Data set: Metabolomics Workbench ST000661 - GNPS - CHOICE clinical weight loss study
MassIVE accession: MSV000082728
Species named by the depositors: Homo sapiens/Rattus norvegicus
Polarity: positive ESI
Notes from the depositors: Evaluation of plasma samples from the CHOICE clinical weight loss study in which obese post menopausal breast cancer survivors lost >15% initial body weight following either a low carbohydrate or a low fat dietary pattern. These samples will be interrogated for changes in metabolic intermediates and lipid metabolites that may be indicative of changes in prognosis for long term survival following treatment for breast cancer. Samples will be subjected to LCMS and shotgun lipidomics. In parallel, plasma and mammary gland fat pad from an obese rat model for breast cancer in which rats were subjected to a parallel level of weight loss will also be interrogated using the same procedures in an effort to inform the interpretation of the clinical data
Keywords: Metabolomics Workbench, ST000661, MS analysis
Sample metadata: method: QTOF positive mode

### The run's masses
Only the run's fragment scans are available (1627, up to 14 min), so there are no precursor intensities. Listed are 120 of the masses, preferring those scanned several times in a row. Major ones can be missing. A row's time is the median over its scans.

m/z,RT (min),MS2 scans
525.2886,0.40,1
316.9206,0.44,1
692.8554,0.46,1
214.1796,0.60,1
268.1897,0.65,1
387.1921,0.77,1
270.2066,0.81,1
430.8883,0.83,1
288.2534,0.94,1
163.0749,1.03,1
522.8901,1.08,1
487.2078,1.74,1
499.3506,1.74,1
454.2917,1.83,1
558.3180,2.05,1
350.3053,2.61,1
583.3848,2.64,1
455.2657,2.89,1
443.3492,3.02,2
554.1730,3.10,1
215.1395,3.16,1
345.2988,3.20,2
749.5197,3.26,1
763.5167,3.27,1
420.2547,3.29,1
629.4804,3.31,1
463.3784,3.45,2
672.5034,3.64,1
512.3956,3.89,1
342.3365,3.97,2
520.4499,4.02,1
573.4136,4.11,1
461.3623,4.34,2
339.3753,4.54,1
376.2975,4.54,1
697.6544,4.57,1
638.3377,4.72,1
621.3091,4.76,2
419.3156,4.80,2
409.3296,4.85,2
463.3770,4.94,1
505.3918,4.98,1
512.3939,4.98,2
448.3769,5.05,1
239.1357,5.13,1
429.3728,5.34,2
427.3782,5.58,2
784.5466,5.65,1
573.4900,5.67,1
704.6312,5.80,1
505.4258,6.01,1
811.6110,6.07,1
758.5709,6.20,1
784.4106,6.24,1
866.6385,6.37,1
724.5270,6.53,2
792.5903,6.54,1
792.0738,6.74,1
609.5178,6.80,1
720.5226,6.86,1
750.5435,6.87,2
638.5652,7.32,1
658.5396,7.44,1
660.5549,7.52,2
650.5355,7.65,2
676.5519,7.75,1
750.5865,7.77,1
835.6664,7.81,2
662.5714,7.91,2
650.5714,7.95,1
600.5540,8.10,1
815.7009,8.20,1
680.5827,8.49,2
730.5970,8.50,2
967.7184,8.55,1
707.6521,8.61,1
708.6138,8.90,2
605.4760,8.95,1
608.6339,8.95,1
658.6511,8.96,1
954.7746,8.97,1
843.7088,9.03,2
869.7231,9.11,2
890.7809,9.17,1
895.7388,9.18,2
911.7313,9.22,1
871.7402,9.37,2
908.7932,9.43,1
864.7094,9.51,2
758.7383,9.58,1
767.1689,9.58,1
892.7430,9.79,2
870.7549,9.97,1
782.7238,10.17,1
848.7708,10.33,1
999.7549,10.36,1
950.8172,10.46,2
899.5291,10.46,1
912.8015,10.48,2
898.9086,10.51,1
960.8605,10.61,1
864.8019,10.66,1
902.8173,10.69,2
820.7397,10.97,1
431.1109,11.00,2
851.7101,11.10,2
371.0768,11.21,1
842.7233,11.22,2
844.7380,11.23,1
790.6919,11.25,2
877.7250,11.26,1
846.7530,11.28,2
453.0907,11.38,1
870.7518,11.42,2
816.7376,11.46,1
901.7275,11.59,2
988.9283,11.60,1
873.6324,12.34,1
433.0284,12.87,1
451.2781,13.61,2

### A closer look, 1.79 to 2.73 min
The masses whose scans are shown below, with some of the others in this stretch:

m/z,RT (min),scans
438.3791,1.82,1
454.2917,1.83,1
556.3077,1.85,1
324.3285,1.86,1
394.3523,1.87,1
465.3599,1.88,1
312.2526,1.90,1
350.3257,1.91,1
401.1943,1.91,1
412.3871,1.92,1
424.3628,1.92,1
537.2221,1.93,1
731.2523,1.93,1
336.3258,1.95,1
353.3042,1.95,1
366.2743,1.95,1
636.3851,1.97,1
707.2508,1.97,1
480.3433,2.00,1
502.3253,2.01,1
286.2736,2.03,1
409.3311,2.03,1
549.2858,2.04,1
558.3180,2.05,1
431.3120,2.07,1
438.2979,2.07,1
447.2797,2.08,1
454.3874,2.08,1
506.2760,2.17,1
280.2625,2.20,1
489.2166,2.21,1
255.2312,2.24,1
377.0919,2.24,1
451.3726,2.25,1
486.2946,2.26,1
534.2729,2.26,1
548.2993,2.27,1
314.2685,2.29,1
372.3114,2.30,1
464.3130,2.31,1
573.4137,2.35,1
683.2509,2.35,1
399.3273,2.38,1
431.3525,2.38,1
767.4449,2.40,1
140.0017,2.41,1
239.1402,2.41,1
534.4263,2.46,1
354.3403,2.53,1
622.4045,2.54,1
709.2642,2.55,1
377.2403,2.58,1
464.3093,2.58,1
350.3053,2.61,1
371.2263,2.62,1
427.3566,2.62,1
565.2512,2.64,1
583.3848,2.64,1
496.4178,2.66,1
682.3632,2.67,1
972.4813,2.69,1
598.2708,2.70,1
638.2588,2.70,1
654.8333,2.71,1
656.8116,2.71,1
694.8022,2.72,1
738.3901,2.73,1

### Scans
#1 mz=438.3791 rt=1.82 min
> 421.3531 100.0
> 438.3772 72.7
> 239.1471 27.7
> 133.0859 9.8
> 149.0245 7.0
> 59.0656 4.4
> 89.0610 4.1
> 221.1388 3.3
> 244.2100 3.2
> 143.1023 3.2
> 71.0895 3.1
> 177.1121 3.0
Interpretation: Ion C23H52NO6+, likely [M+NH4]+ of C23H48O6; structure open. Likely class: Organooxygen compounds. This scan alone may not settle the call.
Candidates for C23H48O6 [M+NH4]+, with the chance of each: 0.12 2-[2-[2-[2-(2-tridecoxyethoxy)ethoxy]ethoxy]ethoxy]ethanol, CCCCCCCCCCCCCOCCOCCOCCOCCOCCO; 0.08 CC(C)CCCCCCCCCCOCCOCCOCCOCCOCCO; 0.03 CCCCCCCCCCC(C)COCCOCCOCCOCCOCCO (in silico); 0.77 other
Peaks: 438.3772: C23H52NO6+ (precursor); 421.3531: C23H49O6+ (NH3 lost)

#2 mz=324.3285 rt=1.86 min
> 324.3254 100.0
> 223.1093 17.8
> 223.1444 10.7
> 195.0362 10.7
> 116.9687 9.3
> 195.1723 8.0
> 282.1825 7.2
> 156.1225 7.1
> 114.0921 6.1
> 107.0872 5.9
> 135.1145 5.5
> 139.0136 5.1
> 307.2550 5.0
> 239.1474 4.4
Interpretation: Tentative composition C21H42NO+. Possibly formed in the source.

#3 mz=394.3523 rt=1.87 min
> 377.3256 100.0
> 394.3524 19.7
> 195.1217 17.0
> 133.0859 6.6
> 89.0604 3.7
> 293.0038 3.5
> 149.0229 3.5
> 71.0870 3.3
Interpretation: Tentative composition C21H48NO5+. This spectrum alone may not be enough to confirm it.
Candidates for C21H44O5 [M+NH4]+, with the chance of each: 0.11 2-[2-[2-(2-tridecoxyethoxy)ethoxy]ethoxy]ethanol, CCCCCCCCCCCCCOCCOCCOCCOCCO; 0.89 other
Peaks: 394.3524: C21H48NO5+ (precursor); 377.3256: C21H45O5+ (NH3 lost)

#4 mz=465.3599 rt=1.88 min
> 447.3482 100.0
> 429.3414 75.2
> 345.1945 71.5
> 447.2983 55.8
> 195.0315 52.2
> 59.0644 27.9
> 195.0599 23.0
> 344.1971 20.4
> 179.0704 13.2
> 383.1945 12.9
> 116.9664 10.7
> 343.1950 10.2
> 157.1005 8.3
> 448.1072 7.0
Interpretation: Neutral losses: H2O to 447.3482.

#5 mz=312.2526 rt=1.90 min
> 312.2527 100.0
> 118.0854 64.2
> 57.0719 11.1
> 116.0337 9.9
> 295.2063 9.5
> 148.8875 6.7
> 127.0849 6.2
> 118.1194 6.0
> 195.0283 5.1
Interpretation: Ranked ion formulas (unconfirmed): C18H34NO3+, score 0.53. If right, neutral C18H33NO3, [M+H]+. Under C18H34NO3+: fragments: 118.0854 C5H12NO2+, 116.0337 C4H6NO3+.

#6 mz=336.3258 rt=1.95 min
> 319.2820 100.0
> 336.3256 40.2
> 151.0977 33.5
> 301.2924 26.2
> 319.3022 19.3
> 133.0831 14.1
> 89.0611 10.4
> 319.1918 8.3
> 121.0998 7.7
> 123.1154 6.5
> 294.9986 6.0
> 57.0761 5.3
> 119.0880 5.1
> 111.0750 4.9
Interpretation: Tentative composition C22H42NO+. This scan alone may not settle the call.

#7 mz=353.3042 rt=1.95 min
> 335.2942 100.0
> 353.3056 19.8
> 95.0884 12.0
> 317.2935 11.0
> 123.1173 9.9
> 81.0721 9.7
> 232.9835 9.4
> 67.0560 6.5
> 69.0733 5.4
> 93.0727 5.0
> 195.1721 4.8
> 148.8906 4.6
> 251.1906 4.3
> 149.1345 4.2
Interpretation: Tentative composition C22H41O3+. Another ion of the same compound would help confirm this.
Peaks: 353.3056: C22H41O3+ (precursor); 335.2942: C22H39O2+ (H2O lost); 123.1173: C9H15+

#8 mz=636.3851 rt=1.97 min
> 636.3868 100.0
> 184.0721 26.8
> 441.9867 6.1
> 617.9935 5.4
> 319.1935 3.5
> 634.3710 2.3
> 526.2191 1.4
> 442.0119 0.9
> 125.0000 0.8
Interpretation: Ion C31H59NO10P+, likely [M+H]+ of C31H58NO10P; structure open. Likely class: Glycerophospholipids.
Peaks: 636.3868: C31H59NO10P+ (precursor); 319.1935: C22H25NO+•

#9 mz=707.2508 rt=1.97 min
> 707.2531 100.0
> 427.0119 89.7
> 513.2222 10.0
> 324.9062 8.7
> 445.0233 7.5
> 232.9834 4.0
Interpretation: Ranked ion formulas (unconfirmed): C25H49NaO19P+, score 0.10.

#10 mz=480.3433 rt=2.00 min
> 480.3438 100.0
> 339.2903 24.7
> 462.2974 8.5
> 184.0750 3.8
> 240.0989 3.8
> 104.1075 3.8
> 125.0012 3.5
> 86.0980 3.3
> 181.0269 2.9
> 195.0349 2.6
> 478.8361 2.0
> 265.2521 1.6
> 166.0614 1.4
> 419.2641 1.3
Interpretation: Ion C24H51NO6P+, likely [M+H]+ of C24H50NO6P; structure open. Likely class: Glycerophospholipids.
Peaks: 480.3438: C24H51NO6P+ (precursor); 339.2903: C21H39O3+; 265.2521: C18H33O+; 240.0989: C8H19NO5P+; 181.0269: C5H10O5P+; 104.1075: C5H14NO+

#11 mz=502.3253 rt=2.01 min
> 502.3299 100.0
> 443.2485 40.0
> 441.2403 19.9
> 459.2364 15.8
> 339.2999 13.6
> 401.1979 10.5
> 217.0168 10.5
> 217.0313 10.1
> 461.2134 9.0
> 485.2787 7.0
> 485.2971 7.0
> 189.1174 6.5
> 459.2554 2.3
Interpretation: Appears at about the same time as scan 10, and together they fit one molecule, C24H50NO6P, as [M+H]+ there and [M+Na]+ here. So this ion is probably C24H50NNaO6P+.

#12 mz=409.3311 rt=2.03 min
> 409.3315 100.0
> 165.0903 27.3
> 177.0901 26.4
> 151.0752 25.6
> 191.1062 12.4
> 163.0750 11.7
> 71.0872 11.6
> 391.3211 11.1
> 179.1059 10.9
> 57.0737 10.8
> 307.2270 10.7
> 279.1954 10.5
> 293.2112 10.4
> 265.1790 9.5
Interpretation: Tentative composition C25H45O4+. This scan alone may not settle the call.
Peaks: 409.3315: C25H45O4+ (precursor); 391.3211: C25H43O3+ (H2O lost); 307.2270: C19H31O3+; 293.2112: C18H29O3+; 279.1954: C17H27O3+; 265.1790: C16H25O3+; 191.1062: C12H15O2+; 179.1059: C11H15O2+; 177.0901: C11H13O2+; 165.0903: C10H13O2+; 163.0750: C10H11O2+; 151.0752: C9H11O2+

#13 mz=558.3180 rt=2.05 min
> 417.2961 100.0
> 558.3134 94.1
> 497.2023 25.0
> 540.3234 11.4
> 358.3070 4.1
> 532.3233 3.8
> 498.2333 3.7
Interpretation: Ranked ion formulas (unconfirmed): C26H50NNaO8P+, score 0.26.

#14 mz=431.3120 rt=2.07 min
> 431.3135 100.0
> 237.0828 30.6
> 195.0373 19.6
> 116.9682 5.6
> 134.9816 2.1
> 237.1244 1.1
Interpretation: Tentative composition C25H44NaO4+. Another ion of the same compound would help confirm this.

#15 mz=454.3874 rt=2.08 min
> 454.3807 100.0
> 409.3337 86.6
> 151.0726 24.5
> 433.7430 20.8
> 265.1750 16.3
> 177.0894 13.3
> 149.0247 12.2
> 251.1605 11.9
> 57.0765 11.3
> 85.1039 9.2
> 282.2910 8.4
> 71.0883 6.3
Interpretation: Ranked ion formulas (unconfirmed): C27H52NO4+, score 0.09.

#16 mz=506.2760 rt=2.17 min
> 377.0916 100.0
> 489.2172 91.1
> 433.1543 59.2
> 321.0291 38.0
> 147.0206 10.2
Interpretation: Tentative composition C28H36N5O4+. Some main peaks are unassigned, so the spectrum may be mixed.

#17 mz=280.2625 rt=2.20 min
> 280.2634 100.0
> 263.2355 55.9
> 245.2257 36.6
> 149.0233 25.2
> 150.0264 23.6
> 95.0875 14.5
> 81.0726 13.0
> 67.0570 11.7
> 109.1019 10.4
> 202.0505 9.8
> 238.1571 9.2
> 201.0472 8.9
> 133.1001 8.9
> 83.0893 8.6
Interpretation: Ion formula C18H34NO+; adduct and structure open.

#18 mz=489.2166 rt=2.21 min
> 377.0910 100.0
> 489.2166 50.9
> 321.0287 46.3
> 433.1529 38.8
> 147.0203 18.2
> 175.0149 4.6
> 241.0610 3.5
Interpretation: Tentative composition C23H39O7P2+. Another ion of the same compound would help confirm this.
Peaks: 489.2166: C23H39O7P2+ (precursor); 433.1529: C19H31O7P2+ (C4H8 lost); 377.0910: C15H23O7P2+; 321.0287: C11H15O7P2+; 175.0149: C6H8O4P+; 147.0203: C5H8O3P+

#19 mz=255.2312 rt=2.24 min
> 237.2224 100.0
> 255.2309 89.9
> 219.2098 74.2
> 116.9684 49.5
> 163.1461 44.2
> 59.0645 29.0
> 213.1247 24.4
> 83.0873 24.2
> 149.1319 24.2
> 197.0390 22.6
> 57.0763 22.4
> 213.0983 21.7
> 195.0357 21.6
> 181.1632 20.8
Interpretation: Neutral losses: 2 H2O to 219.2098.

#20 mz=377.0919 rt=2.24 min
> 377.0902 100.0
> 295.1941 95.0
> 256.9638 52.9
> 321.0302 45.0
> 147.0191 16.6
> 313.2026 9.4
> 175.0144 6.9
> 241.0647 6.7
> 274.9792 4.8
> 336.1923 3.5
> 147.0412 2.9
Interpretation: Reads as iron adduct ion (FeC17H23NO5+). This scan alone may not settle the call.

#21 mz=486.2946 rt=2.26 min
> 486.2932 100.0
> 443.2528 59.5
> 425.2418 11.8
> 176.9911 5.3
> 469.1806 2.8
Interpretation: Probably LPE O-18:2, C23H46NO6P, as [M+Na]+.
Peaks: 486.2932: C23H46NNaO6P+ (precursor); 443.2528: C21H41NaO6P+ (C2H5N lost); 425.2418: C21H39NaO5P+ (C2H7NO lost)

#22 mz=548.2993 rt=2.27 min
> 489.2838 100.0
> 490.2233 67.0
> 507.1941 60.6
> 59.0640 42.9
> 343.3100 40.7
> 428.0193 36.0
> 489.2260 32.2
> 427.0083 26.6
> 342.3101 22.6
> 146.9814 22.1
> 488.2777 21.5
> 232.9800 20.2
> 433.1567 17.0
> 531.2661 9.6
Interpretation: Neutral losses: C3H9N to 489.2260, C2H4O2 to 488.2777.

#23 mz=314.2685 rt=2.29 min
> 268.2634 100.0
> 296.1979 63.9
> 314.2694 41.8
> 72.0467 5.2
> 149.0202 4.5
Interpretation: Ion C18H36NO3+, likely [M+H]+ of C18H35NO3; structure open.
Peaks: 314.2694: C18H36NO3+ (precursor); 268.2634: C17H34NO+ (CH2O2 lost)

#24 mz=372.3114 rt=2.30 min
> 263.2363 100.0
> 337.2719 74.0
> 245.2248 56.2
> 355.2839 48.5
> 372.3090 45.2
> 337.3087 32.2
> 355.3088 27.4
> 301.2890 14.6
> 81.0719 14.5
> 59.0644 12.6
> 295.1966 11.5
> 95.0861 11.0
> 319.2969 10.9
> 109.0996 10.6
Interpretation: Tentative composition C21H42NO4+. This scan alone may not settle the call.

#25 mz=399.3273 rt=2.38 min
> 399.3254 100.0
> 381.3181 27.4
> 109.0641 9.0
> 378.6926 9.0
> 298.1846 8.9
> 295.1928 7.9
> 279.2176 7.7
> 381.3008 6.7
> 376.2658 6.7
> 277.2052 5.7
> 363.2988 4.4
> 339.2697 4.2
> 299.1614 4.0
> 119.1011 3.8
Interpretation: Tentative composition C27H43O2+.

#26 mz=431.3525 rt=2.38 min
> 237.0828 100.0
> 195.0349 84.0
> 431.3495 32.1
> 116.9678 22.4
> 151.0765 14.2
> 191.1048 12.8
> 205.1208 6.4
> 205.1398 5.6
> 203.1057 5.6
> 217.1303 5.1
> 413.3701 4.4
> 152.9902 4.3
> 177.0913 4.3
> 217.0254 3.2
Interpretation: Tentative composition C28H47O3+. This scan alone may not settle the call. Some main peaks are unassigned, so the spectrum may be mixed.

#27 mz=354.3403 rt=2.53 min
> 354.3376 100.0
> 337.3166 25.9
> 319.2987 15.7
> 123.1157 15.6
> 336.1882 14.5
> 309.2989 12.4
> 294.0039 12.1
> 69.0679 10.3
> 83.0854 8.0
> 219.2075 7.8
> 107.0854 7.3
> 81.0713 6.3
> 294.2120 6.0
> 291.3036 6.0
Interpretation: Small ions: 107.0854 C8H11+, 83.0854 C6H11+.

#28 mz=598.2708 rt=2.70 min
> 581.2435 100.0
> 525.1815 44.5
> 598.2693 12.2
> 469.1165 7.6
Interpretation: Neutral losses: NH3 to 581.2435. Ranked ion formulas (unconfirmed): C38H36N3O4+, score 0.17.

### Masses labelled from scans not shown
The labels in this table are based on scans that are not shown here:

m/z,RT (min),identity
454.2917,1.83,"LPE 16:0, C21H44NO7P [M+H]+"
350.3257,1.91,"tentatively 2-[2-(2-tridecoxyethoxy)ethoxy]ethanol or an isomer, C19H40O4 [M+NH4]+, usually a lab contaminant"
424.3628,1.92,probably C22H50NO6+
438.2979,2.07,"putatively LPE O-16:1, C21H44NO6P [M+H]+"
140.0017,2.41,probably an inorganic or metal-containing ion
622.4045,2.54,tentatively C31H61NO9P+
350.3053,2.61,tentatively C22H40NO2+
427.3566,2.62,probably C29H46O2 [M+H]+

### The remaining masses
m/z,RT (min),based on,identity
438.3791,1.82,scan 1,probably C23H48O6 [M+NH4]+
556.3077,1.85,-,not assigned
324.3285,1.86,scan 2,tentatively C21H42NO+
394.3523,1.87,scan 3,tentatively C21H48NO5+
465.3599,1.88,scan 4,not assigned
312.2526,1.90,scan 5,not assigned
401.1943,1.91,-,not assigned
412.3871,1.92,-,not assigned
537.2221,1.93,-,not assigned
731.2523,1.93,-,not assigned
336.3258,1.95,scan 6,tentatively C22H42NO+
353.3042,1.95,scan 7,tentatively C22H41O3+
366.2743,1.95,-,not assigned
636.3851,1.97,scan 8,probably C31H58NO10P [M+H]+
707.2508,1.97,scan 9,not assigned
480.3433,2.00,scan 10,probably C24H50NO6P [M+H]+
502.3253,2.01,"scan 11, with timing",probably [M+Na]+ of the molecule that gives 480.3433 (C24H50NO6P)
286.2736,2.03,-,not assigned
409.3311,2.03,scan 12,tentatively C25H45O4+
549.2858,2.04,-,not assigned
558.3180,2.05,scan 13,not assigned
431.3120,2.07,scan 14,tentatively C25H44NaO4+
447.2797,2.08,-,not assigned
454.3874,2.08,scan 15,not assigned
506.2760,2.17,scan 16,tentatively C28H36N5O4+ (the spectrum may be mixed)
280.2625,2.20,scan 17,probably C18H34NO+
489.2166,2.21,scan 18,tentatively C23H39O7P2+
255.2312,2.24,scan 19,not assigned
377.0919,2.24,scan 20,probably an iron adduct ion
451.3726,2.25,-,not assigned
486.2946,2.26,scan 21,"likely LPE O-18:2, C23H46NO6P [M+Na]+"
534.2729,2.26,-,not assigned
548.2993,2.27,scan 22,not assigned
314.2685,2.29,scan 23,probably C18H35NO3 [M+H]+
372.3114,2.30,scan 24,tentatively C21H42NO4+
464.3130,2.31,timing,probably [M+H]+ of the molecule that gives 486.2946 (likely LPE O-18:2)
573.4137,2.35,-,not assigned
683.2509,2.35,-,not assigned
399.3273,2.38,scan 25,tentatively C27H43O2+
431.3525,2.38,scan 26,tentatively C28H47O3+ (the spectrum may be mixed)
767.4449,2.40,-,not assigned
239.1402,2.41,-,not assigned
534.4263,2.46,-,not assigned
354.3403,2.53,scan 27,not assigned
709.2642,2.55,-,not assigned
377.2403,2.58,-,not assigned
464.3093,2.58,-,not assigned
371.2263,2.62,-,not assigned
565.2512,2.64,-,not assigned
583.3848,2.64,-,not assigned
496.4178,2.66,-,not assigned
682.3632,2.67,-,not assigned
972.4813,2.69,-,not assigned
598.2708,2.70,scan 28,not assigned
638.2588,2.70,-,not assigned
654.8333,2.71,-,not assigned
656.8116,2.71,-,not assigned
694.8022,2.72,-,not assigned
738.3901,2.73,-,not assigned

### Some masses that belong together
- At 2.00 min, 2 masses probably come from one molecule, C24H50NO6P: 480.3433 [M+H]+ and 502.3253 [M+Na]+.
- At 2.26 min, 2 masses probably come from one molecule, likely LPE O-18:2 (C23H46NO6P): 486.2946 [M+Na]+ and 464.3130 [M+H]+.